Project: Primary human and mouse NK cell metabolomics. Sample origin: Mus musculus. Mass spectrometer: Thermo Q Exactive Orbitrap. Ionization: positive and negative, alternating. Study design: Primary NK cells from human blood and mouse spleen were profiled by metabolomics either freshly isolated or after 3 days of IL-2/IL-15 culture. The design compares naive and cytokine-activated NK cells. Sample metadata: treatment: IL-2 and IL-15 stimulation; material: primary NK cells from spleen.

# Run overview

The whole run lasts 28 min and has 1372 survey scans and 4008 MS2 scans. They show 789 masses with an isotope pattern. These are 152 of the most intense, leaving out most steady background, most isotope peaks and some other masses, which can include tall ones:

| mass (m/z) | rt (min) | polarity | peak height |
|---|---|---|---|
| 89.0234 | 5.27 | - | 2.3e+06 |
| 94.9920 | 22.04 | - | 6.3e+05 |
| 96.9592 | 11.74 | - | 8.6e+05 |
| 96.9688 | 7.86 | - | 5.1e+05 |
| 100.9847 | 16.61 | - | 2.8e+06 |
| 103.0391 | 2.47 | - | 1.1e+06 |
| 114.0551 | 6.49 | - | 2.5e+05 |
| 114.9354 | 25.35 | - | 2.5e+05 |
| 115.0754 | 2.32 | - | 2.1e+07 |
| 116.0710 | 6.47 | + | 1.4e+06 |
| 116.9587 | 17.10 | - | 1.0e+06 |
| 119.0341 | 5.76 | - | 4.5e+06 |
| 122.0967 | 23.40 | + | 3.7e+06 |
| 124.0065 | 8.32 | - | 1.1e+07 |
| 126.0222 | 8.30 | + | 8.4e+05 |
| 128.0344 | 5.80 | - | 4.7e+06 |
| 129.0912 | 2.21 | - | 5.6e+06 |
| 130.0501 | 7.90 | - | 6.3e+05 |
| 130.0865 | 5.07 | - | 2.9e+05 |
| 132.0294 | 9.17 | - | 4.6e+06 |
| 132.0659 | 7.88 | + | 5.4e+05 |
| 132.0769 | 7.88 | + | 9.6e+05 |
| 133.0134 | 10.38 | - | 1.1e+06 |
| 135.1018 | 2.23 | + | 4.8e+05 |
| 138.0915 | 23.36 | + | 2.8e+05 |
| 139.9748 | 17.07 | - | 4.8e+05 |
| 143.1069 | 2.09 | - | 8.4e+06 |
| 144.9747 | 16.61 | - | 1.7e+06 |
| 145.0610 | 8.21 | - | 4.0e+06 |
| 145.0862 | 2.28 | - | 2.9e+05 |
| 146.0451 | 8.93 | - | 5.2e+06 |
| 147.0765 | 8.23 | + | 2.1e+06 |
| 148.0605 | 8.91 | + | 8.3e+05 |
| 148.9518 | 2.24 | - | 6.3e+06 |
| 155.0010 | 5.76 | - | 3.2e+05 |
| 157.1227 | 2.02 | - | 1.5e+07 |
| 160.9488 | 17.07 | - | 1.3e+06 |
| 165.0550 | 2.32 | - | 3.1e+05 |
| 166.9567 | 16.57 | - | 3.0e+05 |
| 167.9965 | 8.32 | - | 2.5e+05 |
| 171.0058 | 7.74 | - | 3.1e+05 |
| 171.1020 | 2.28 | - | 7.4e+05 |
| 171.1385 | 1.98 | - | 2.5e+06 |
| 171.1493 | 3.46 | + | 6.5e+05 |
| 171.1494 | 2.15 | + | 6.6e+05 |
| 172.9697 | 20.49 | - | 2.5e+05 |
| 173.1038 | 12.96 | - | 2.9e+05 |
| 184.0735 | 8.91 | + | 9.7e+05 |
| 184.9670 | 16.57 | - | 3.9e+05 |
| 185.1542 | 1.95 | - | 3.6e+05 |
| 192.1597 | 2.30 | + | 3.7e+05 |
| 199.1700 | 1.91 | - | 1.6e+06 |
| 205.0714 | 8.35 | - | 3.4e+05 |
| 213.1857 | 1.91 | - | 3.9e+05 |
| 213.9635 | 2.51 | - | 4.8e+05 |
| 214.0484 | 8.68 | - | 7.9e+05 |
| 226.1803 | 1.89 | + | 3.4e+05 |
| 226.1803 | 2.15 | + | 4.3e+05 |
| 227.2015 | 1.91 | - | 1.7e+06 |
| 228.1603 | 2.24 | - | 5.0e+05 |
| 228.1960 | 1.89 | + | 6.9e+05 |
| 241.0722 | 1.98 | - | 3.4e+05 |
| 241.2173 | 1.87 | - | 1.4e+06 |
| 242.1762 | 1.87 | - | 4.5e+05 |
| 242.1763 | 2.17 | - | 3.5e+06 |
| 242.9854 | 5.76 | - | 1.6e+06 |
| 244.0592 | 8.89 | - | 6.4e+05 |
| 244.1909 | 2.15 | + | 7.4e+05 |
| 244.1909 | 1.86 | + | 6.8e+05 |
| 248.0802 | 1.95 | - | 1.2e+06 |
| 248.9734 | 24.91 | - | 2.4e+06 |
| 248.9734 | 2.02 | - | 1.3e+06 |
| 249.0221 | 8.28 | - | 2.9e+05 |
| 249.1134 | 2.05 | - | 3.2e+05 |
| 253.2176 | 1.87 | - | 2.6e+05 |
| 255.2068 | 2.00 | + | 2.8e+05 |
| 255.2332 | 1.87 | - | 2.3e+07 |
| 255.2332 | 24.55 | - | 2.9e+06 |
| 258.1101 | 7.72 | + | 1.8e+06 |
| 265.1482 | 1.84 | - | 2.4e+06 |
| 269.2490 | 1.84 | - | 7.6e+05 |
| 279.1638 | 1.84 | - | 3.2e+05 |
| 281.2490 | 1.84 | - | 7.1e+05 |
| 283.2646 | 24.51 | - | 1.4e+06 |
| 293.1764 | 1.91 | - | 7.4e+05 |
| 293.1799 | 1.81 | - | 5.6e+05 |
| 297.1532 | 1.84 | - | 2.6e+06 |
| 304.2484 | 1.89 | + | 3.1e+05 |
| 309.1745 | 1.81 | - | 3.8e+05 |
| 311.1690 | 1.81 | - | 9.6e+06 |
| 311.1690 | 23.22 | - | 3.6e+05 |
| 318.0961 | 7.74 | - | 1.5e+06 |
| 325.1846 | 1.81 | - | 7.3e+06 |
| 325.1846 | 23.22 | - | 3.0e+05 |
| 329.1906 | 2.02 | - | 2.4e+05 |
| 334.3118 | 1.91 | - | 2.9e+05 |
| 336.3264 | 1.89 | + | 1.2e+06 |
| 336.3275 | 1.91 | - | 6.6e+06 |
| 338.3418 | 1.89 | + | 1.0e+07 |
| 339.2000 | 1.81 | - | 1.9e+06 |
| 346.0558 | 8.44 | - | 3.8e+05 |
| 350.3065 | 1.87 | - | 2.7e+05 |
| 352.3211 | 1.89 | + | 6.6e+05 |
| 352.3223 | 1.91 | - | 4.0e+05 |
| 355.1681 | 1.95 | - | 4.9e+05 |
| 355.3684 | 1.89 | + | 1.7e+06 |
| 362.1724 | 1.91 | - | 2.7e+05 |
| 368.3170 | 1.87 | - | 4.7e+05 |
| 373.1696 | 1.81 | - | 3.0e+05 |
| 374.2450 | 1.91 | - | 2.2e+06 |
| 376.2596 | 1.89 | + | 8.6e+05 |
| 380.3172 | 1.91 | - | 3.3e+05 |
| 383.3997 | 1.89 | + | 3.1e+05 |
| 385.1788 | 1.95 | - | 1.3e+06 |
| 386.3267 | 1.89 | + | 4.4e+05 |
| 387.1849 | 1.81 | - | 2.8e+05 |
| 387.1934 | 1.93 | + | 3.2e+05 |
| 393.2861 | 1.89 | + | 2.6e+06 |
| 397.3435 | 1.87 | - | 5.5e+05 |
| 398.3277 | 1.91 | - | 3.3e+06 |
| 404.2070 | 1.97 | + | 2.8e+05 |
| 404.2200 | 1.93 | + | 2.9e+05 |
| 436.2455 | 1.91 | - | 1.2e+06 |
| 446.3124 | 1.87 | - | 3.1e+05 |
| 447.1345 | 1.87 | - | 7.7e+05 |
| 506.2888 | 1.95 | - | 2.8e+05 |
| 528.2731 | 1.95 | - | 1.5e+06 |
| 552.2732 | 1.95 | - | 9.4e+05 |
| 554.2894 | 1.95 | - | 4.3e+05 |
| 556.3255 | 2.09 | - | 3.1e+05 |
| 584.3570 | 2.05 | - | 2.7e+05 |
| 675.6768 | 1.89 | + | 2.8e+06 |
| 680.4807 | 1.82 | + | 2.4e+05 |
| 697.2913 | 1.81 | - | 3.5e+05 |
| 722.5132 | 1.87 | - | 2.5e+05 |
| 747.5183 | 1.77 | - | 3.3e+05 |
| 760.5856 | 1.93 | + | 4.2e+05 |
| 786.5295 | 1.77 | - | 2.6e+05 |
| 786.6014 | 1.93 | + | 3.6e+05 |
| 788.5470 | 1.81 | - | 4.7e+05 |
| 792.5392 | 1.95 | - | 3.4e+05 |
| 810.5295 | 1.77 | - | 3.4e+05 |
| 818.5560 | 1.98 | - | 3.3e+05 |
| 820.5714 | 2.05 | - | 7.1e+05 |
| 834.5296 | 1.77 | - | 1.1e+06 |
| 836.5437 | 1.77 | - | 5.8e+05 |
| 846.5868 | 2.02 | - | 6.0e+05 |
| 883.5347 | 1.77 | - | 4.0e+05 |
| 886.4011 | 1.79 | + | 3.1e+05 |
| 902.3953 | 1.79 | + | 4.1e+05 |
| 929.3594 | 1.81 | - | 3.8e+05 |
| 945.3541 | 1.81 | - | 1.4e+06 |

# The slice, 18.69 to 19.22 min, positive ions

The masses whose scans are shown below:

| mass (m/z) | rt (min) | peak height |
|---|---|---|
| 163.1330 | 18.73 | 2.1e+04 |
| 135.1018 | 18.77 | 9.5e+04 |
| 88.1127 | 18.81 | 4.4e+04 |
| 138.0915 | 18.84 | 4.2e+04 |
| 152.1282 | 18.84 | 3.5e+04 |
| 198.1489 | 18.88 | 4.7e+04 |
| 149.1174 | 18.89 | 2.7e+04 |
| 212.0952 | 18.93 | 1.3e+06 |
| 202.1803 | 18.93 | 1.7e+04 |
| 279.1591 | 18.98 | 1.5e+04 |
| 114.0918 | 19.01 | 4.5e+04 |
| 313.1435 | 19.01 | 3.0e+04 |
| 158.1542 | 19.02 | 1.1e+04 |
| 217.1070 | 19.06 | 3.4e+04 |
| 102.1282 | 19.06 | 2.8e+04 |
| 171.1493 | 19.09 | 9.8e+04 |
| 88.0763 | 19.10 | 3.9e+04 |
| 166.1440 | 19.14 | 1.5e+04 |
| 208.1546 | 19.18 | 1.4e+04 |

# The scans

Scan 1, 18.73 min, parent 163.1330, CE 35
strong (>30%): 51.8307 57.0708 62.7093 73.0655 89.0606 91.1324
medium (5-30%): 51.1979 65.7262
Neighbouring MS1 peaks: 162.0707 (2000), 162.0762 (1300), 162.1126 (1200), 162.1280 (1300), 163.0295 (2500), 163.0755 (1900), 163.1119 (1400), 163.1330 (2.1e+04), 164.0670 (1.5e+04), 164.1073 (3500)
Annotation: Ion C8H19O3+, likely [M+H]+ of C8H18O3; structure open.
Assigned peaks:
  89.0606 C4H9O2+ loss of C4H10O
  73.0655 C4H9O+ loss of C4H10O2
  57.0708 C4H9+ loss of C4H10O3
Structure candidates for C8H18O3 [M+H]+, most likely first:
  Diethylene glycol diethyl ether, CCOCCOCCOCC: 0.37
  something else: 0.63

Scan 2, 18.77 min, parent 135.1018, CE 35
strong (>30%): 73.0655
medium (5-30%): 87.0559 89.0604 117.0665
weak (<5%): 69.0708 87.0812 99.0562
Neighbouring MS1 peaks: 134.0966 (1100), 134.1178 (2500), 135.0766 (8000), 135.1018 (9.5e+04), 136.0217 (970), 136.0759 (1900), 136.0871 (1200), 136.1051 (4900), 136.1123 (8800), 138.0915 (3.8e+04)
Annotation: [M+H]+ of C6H14O3; a weak lead is 2-(2-Ethoxyethoxy)ethanol, CCOCCOCCO or something close to it. Class: Organooxygen compounds.
Assigned peaks:
  89.0604 C4H9O2+ loss of C2H6O
  87.0812 C5H11O+ loss of CH4O2
  73.0655 C4H9O+ loss of C2H6O2
  69.0708 C5H9+
Structure candidates for C6H14O3 [M+H]+, most likely first:
  2-(2-Ethoxyethoxy)ethanol, CCOCCOCCO: 0.46
  something else: 0.54

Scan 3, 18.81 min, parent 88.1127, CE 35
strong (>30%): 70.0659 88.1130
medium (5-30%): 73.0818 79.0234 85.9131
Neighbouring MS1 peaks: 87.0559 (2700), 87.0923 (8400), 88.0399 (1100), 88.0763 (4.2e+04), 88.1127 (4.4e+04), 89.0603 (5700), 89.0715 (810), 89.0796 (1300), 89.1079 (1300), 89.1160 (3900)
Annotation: Best ion formula, uncertain: C5H14N+.

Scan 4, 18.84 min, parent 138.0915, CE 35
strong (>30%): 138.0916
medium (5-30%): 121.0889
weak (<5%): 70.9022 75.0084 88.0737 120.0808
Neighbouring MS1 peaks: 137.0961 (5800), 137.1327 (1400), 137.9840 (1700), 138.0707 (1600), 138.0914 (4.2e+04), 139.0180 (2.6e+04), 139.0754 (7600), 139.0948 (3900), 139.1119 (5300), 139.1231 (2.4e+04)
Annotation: Ion C8H12NO+, likely [M+H]+ of C8H11NO; structure open.
Assigned peaks:
  138.0916 C8H12NO+ (precursor)
  120.0808 C8H10N+ loss of H2O
Structure candidates for C8H11NO [M+H]+, most likely first:
  N-methyl-N-(2-methylphenyl)hydroxylamine, Cc1ccccc1N(C)O: 0.05
  N-(2,6-dimethylphenyl)hydroxylamine, Cc1cccc(C)c1NO: 0.04
  C=C1CC[N+]2([O-])CCC=C12 (in silico): 0.03
  something else: 0.88

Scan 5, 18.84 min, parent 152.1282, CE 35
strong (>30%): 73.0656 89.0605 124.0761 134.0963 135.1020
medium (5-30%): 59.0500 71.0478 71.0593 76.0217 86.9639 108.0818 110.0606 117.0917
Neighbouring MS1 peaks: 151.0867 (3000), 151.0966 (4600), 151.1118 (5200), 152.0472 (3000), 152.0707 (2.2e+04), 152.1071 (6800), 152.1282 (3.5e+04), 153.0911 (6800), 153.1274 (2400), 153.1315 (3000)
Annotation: [M+NH4]+ of C6H14O3; a weak lead is 2-(2-Ethoxyethoxy)ethanol, CCOCCOCCO or something close to it. Class: Organooxygen compounds.
Assigned peaks:
  135.1020 C6H15O3+ loss of NH3
  117.0917 C6H13O2+ loss of H2O + NH3
  89.0605 C4H9O2+
  73.0656 C4H9O+
  71.0478 C4H7O+
  59.0500 C3H7O+
Structure candidates for C6H14O3 [M+NH4]+, most likely first:
  2-(2-Ethoxyethoxy)ethanol, CCOCCOCCO: 0.48
  something else: 0.52

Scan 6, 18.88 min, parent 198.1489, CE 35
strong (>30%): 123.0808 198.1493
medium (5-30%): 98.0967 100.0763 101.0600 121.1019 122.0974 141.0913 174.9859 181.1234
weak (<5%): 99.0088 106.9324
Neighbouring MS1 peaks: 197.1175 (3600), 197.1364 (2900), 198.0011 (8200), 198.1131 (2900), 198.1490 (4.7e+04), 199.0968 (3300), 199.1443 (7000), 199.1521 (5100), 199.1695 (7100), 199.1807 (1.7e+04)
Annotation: Composition C11H20NO2+; not identified further.
Assigned peaks:
  198.1493 C11H20NO2+ (precursor)
  181.1234 C11H17O2+ loss of NH3
  141.0913 C8H13O2+ loss of C3H7N
  123.0808 C8H11O+ loss of C3H9NO
  122.0974 C8H12N+ loss of C3H8O2
  121.1019 C9H13+ loss of C2H7NO2
  101.0600 C5H9O2+ loss of C6H11N
  100.0763 C5H10NO+ loss of C6H10O
  98.0967 C6H12N+ loss of C5H8O2

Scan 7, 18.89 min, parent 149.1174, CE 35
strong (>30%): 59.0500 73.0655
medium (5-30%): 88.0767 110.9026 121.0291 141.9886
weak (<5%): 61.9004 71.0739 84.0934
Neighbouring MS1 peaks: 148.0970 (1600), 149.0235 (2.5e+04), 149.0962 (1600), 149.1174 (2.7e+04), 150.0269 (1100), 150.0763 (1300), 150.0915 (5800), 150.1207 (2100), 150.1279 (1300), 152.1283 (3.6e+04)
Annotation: Ion C7H17O3+, likely [M+H]+ of C7H16O3; structure open. Class: Organooxygen compounds.
Assigned peaks:
  73.0655 C4H9O+ loss of C3H8O2
  59.0500 C3H7O+ loss of C4H10O2
Structure candidates for C7H16O3 [M+H]+, most likely first:
  1-(1-methoxypropan-2-yloxy)propan-2-ol, COCC(C)OCC(C)O: 0.10
  2-(2-methoxypropoxy)propan-1-ol, COC(C)COC(C)CO: 0.03
  something else: 0.87

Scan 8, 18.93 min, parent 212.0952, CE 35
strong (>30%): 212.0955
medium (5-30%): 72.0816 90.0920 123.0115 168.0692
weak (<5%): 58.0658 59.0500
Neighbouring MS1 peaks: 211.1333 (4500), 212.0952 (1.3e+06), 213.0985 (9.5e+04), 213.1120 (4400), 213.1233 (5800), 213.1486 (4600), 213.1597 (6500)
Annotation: Composition C7H18NO4S+; not identified further.
Assigned peaks:
  212.0955 C7H18NO4S+ (precursor)
  168.0692 C5H14NO3S+ loss of C2H4O
  123.0115 C3H7O3S+ loss of C4H11NO
  90.0920 C4H12NO+ loss of C3H6O3S
  72.0816 C4H10N+ loss of C3H8O4S
  58.0658 C3H8N+ loss of C4H10O4S

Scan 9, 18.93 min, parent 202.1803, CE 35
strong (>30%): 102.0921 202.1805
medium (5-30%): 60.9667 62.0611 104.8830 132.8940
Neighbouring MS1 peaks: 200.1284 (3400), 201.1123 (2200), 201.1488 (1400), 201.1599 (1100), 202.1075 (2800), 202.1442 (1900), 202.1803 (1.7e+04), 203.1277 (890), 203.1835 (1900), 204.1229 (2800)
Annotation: Likely 4-Hydroxy-1-(2-hydroxyethyl)-2,2,6,6-tetramethylpiperidine, CC1(C)CC(O)CC(C)(C)N1CCO (C11H23NO2, [M+H]+).
Assigned peaks:
  202.1805 C11H24NO2+ (precursor)
  102.0921 C5H12NO+ loss of C6H12O
  62.0611 C2H8NO+ loss of C9H16O
Structure candidates for C11H23NO2 [M+H]+, most likely first:
  4-Hydroxy-1-(2-hydroxyethyl)-2,2,6,6-tetramethylpiperidine, CC1(C)CC(O)CC(C)(C)N1CCO: 0.81
  something else: 0.19

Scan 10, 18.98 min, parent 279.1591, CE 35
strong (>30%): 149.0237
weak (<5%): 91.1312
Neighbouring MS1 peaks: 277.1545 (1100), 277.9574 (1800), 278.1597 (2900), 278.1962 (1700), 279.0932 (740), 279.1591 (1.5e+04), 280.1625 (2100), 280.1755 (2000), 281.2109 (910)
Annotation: Ion C16H23O4+, likely [M+H]+ of C16H22O4; structure open.
Assigned peaks:
  149.0237 C8H5O3+ loss of C8H18O

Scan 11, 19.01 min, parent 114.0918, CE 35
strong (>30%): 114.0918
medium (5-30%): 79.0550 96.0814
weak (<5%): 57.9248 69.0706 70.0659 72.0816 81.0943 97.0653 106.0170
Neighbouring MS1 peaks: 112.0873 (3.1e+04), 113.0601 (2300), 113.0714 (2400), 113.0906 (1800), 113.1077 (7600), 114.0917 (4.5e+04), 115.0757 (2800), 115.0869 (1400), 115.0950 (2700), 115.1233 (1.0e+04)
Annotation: Composition C6H12NO+; not identified further.
Assigned peaks:
  114.0918 C6H12NO+ (precursor)
  97.0653 C6H9O+ loss of NH3
  96.0814 C6H10N+ loss of H2O
  79.0550 C6H7+ loss of H2O + NH3
  72.0816 C4H10N+ loss of C2H2O
  70.0659 C4H8N+ loss of C2H4O
  69.0706 C5H9+ loss of CH3NO

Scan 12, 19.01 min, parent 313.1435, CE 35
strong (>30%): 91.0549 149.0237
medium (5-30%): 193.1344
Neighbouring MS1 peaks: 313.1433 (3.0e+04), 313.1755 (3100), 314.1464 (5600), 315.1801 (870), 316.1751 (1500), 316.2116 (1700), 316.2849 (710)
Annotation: Likely Benzyl butyl phthalate, CCCCOC(=O)c1ccccc1C(=O)OCc1ccccc1 or a close isomer (C19H20O4, [M+H]+). Class: Benzene and substituted derivatives.
Assigned peaks:
  149.0237 C8H5O3+ loss of C11H16O
  91.0549 C7H7+

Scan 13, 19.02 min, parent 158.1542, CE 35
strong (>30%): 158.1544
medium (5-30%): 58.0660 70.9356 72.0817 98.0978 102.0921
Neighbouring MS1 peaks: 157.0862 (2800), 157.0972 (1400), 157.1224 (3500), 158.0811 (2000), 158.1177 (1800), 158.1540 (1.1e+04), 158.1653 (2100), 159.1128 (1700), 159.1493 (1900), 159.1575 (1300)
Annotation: Composition C9H20NO+; not identified further.
Assigned peaks:
  158.1544 C9H20NO+ (precursor)
  102.0921 C5H12NO+ loss of C4H8
  98.0978 C6H12N+ loss of C3H8O
  72.0817 C4H10N+ loss of C5H10O
  58.0660 C3H8N+ loss of C6H12O

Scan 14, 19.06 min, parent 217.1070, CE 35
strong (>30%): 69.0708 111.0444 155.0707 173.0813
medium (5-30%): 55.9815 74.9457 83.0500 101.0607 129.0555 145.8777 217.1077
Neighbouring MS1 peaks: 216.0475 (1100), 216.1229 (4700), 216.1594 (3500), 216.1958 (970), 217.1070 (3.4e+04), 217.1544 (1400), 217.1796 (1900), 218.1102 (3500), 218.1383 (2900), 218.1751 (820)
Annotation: [M+H]+ of C10H16O5; a weak lead is Lactone G (AA-DEG), O=C1CCCCC(=O)OCCOCCO1 or something close to it.
Assigned peaks:
  217.1077 C10H17O5+ (precursor)
  173.0813 C8H13O4+ loss of C2H4O
  155.0707 C8H11O3+ loss of C2H6O2
  129.0555 C6H9O3+ loss of C4H8O2
  111.0444 C6H7O2+ loss of C4H10O3
  101.0607 C5H9O2+ loss of C5H8O3
  83.0500 C5H7O+ loss of C5H10O4
  69.0708 C5H9+ loss of C5H8O5
Structure candidates, most likely first:
  Lactone G (AA-DEG), O=C1CCCCC(=O)OCCOCCO1 as [M+H]+: 0.33
  bis(2-hydroxyethyl) hexanedioate, O=C(CCCCC(=O)OCCO)OCCO as [M+H-H2O]+: 0.07
  6-[2-(2-hydroxyethoxy)ethoxy]-6-oxohexanoic acid, O=C(O)CCCCC(=O)OCCOCCO as [M+H-H2O]+: 0.06
  something else: 0.54

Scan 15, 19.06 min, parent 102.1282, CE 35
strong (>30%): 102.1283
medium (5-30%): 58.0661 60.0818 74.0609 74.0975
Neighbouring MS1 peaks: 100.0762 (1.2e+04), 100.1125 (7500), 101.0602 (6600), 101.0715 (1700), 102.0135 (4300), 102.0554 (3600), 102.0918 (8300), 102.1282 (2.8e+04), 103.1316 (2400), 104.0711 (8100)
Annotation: Composition C6H16N+; not identified further. Class: Organonitrogen compounds.
Assigned peaks:
  102.1283 C6H16N+ (precursor)
  74.0975 C4H12N+ loss of C2H4
  60.0818 C3H10N+ loss of C3H6
  58.0661 C3H8N+ loss of C3H8

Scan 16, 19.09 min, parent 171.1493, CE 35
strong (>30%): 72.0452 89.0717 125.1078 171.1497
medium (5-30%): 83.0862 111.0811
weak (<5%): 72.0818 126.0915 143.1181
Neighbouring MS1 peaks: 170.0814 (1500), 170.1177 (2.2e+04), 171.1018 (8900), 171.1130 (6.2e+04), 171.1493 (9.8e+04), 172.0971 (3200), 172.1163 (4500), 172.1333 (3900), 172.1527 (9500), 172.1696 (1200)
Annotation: Ion C9H19N2O+, likely [M+H]+ of C9H18N2O; structure open.
Assigned peaks:
  171.1497 C9H19N2O+ (precursor)
  143.1181 C7H15N2O+ loss of C2H4
  125.1078 C7H13N2+ loss of C2H6O
  111.0811 C7H11O+ loss of C2H8N2
  89.0717 C3H9N2O+ loss of C6H10
  83.0862 C6H11+ loss of C3H8N2O
  72.0452 C3H6NO+ loss of C6H13N

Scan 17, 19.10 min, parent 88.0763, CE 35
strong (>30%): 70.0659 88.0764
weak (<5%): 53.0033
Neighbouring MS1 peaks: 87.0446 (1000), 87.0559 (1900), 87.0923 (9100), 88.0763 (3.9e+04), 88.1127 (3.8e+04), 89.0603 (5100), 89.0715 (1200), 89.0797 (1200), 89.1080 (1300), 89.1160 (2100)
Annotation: Ion C4H10NO+, likely [M+H]+ of C4H9NO; structure open. This scan alone may not settle the call. The spectrum may be mixed.
Assigned peaks:
  88.0764 C4H10NO+ (precursor)
  70.0659 C4H8N+ loss of H2O
Structure candidates for C4H9NO [M+H]+, most likely first:
  Dimethylacetamide, CC(=O)N(C)C: 0.12
  1-hydroxy-2,2-dimethylaziridine, CC1(C)CN1O: 0.05
  Isobutyramide, CC(C)C(N)=O: 0.05
  something else: 0.78

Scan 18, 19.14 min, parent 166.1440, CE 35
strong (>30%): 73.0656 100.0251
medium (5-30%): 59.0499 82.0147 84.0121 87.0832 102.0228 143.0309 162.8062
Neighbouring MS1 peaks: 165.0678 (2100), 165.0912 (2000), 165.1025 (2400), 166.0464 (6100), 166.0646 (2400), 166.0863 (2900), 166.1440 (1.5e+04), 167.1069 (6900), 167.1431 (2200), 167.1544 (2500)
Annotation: Ion C7H20NO3+, likely [M+NH4]+ of C7H16O3; structure open.

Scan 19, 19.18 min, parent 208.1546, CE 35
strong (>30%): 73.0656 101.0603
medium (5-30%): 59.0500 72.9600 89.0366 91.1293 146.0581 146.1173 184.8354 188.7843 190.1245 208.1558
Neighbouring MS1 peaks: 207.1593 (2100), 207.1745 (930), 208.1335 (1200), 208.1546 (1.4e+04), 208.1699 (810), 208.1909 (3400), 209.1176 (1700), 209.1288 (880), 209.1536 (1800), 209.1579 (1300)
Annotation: Best ion formula, uncertain: C9H22NO4+.
Assigned peaks:
  208.1558 C9H22NO4+ (precursor)
  101.0603 C5H9O2+
  73.0656 C4H9O+ loss of C5H13NO3
  59.0500 C3H7O+ loss of C6H15NO3

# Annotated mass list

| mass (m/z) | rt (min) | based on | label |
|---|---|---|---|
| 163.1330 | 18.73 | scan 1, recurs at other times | probably C8H18O3 [M+H]+ (perhaps background, or a peak's tail) |
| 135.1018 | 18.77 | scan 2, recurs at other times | tentatively 2-(2-Ethoxyethoxy)ethanol or an isomer, C6H14O3 [M+H]+, usually a lab contaminant (perhaps background, or a peak's tail) |
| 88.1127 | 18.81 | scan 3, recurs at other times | tentatively C5H14N+ (perhaps background, or a peak's tail) |
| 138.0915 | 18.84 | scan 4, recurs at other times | probably C8H11NO [M+H]+ (perhaps background, or a peak's tail) |
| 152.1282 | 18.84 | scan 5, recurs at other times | tentatively 2-(2-Ethoxyethoxy)ethanol or an isomer, C6H14O3 [M+NH4]+, usually a lab contaminant (perhaps background, or a peak's tail) |
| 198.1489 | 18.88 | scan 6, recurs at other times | C11H20NO2+ (perhaps background, or a peak's tail) |
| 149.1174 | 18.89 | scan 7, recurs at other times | probably C7H16O3 [M+H]+ (perhaps background, or a peak's tail) |
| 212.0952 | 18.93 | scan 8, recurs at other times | C7H18NO4S+ (perhaps background, or a peak's tail) |
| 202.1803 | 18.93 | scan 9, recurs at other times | likely 4-Hydroxy-1-(2-hydroxyethyl)-2,2,6,6-tetramethylpiperidine, C11H23NO2 [M+H]+, usually a lab contaminant (perhaps background, or a peak's tail) |
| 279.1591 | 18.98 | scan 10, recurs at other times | probably C16H22O4 [M+H]+ (perhaps background, or a peak's tail) |
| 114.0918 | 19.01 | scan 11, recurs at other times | C6H12NO+ (perhaps background, or a peak's tail) |
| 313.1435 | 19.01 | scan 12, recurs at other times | likely Benzyl butyl phthalate or an isomer, C19H20O4 [M+H]+, usually a lab contaminant (perhaps background, or a peak's tail) |
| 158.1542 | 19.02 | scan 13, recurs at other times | C9H20NO+ (perhaps background, or a peak's tail) |
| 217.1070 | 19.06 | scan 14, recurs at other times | tentatively Lactone G (AA-DEG) or an isomer, C10H16O5 [M+H]+, usually a lab contaminant (perhaps background, or a peak's tail) |
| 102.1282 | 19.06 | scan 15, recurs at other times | C6H16N+ (perhaps background, or a peak's tail) |
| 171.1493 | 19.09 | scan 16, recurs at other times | probably C9H18N2O [M+H]+ (perhaps background, or a peak's tail) |
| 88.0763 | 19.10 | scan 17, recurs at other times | probably C4H9NO [M+H]+ (the spectrum may be mixed) (perhaps background, or a peak's tail) |
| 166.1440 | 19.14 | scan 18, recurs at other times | probably C7H16O3 [M+NH4]+ (perhaps background, or a peak's tail) |
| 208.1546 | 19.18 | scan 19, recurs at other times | tentatively C9H22NO4+ (perhaps background, or a peak's tail) |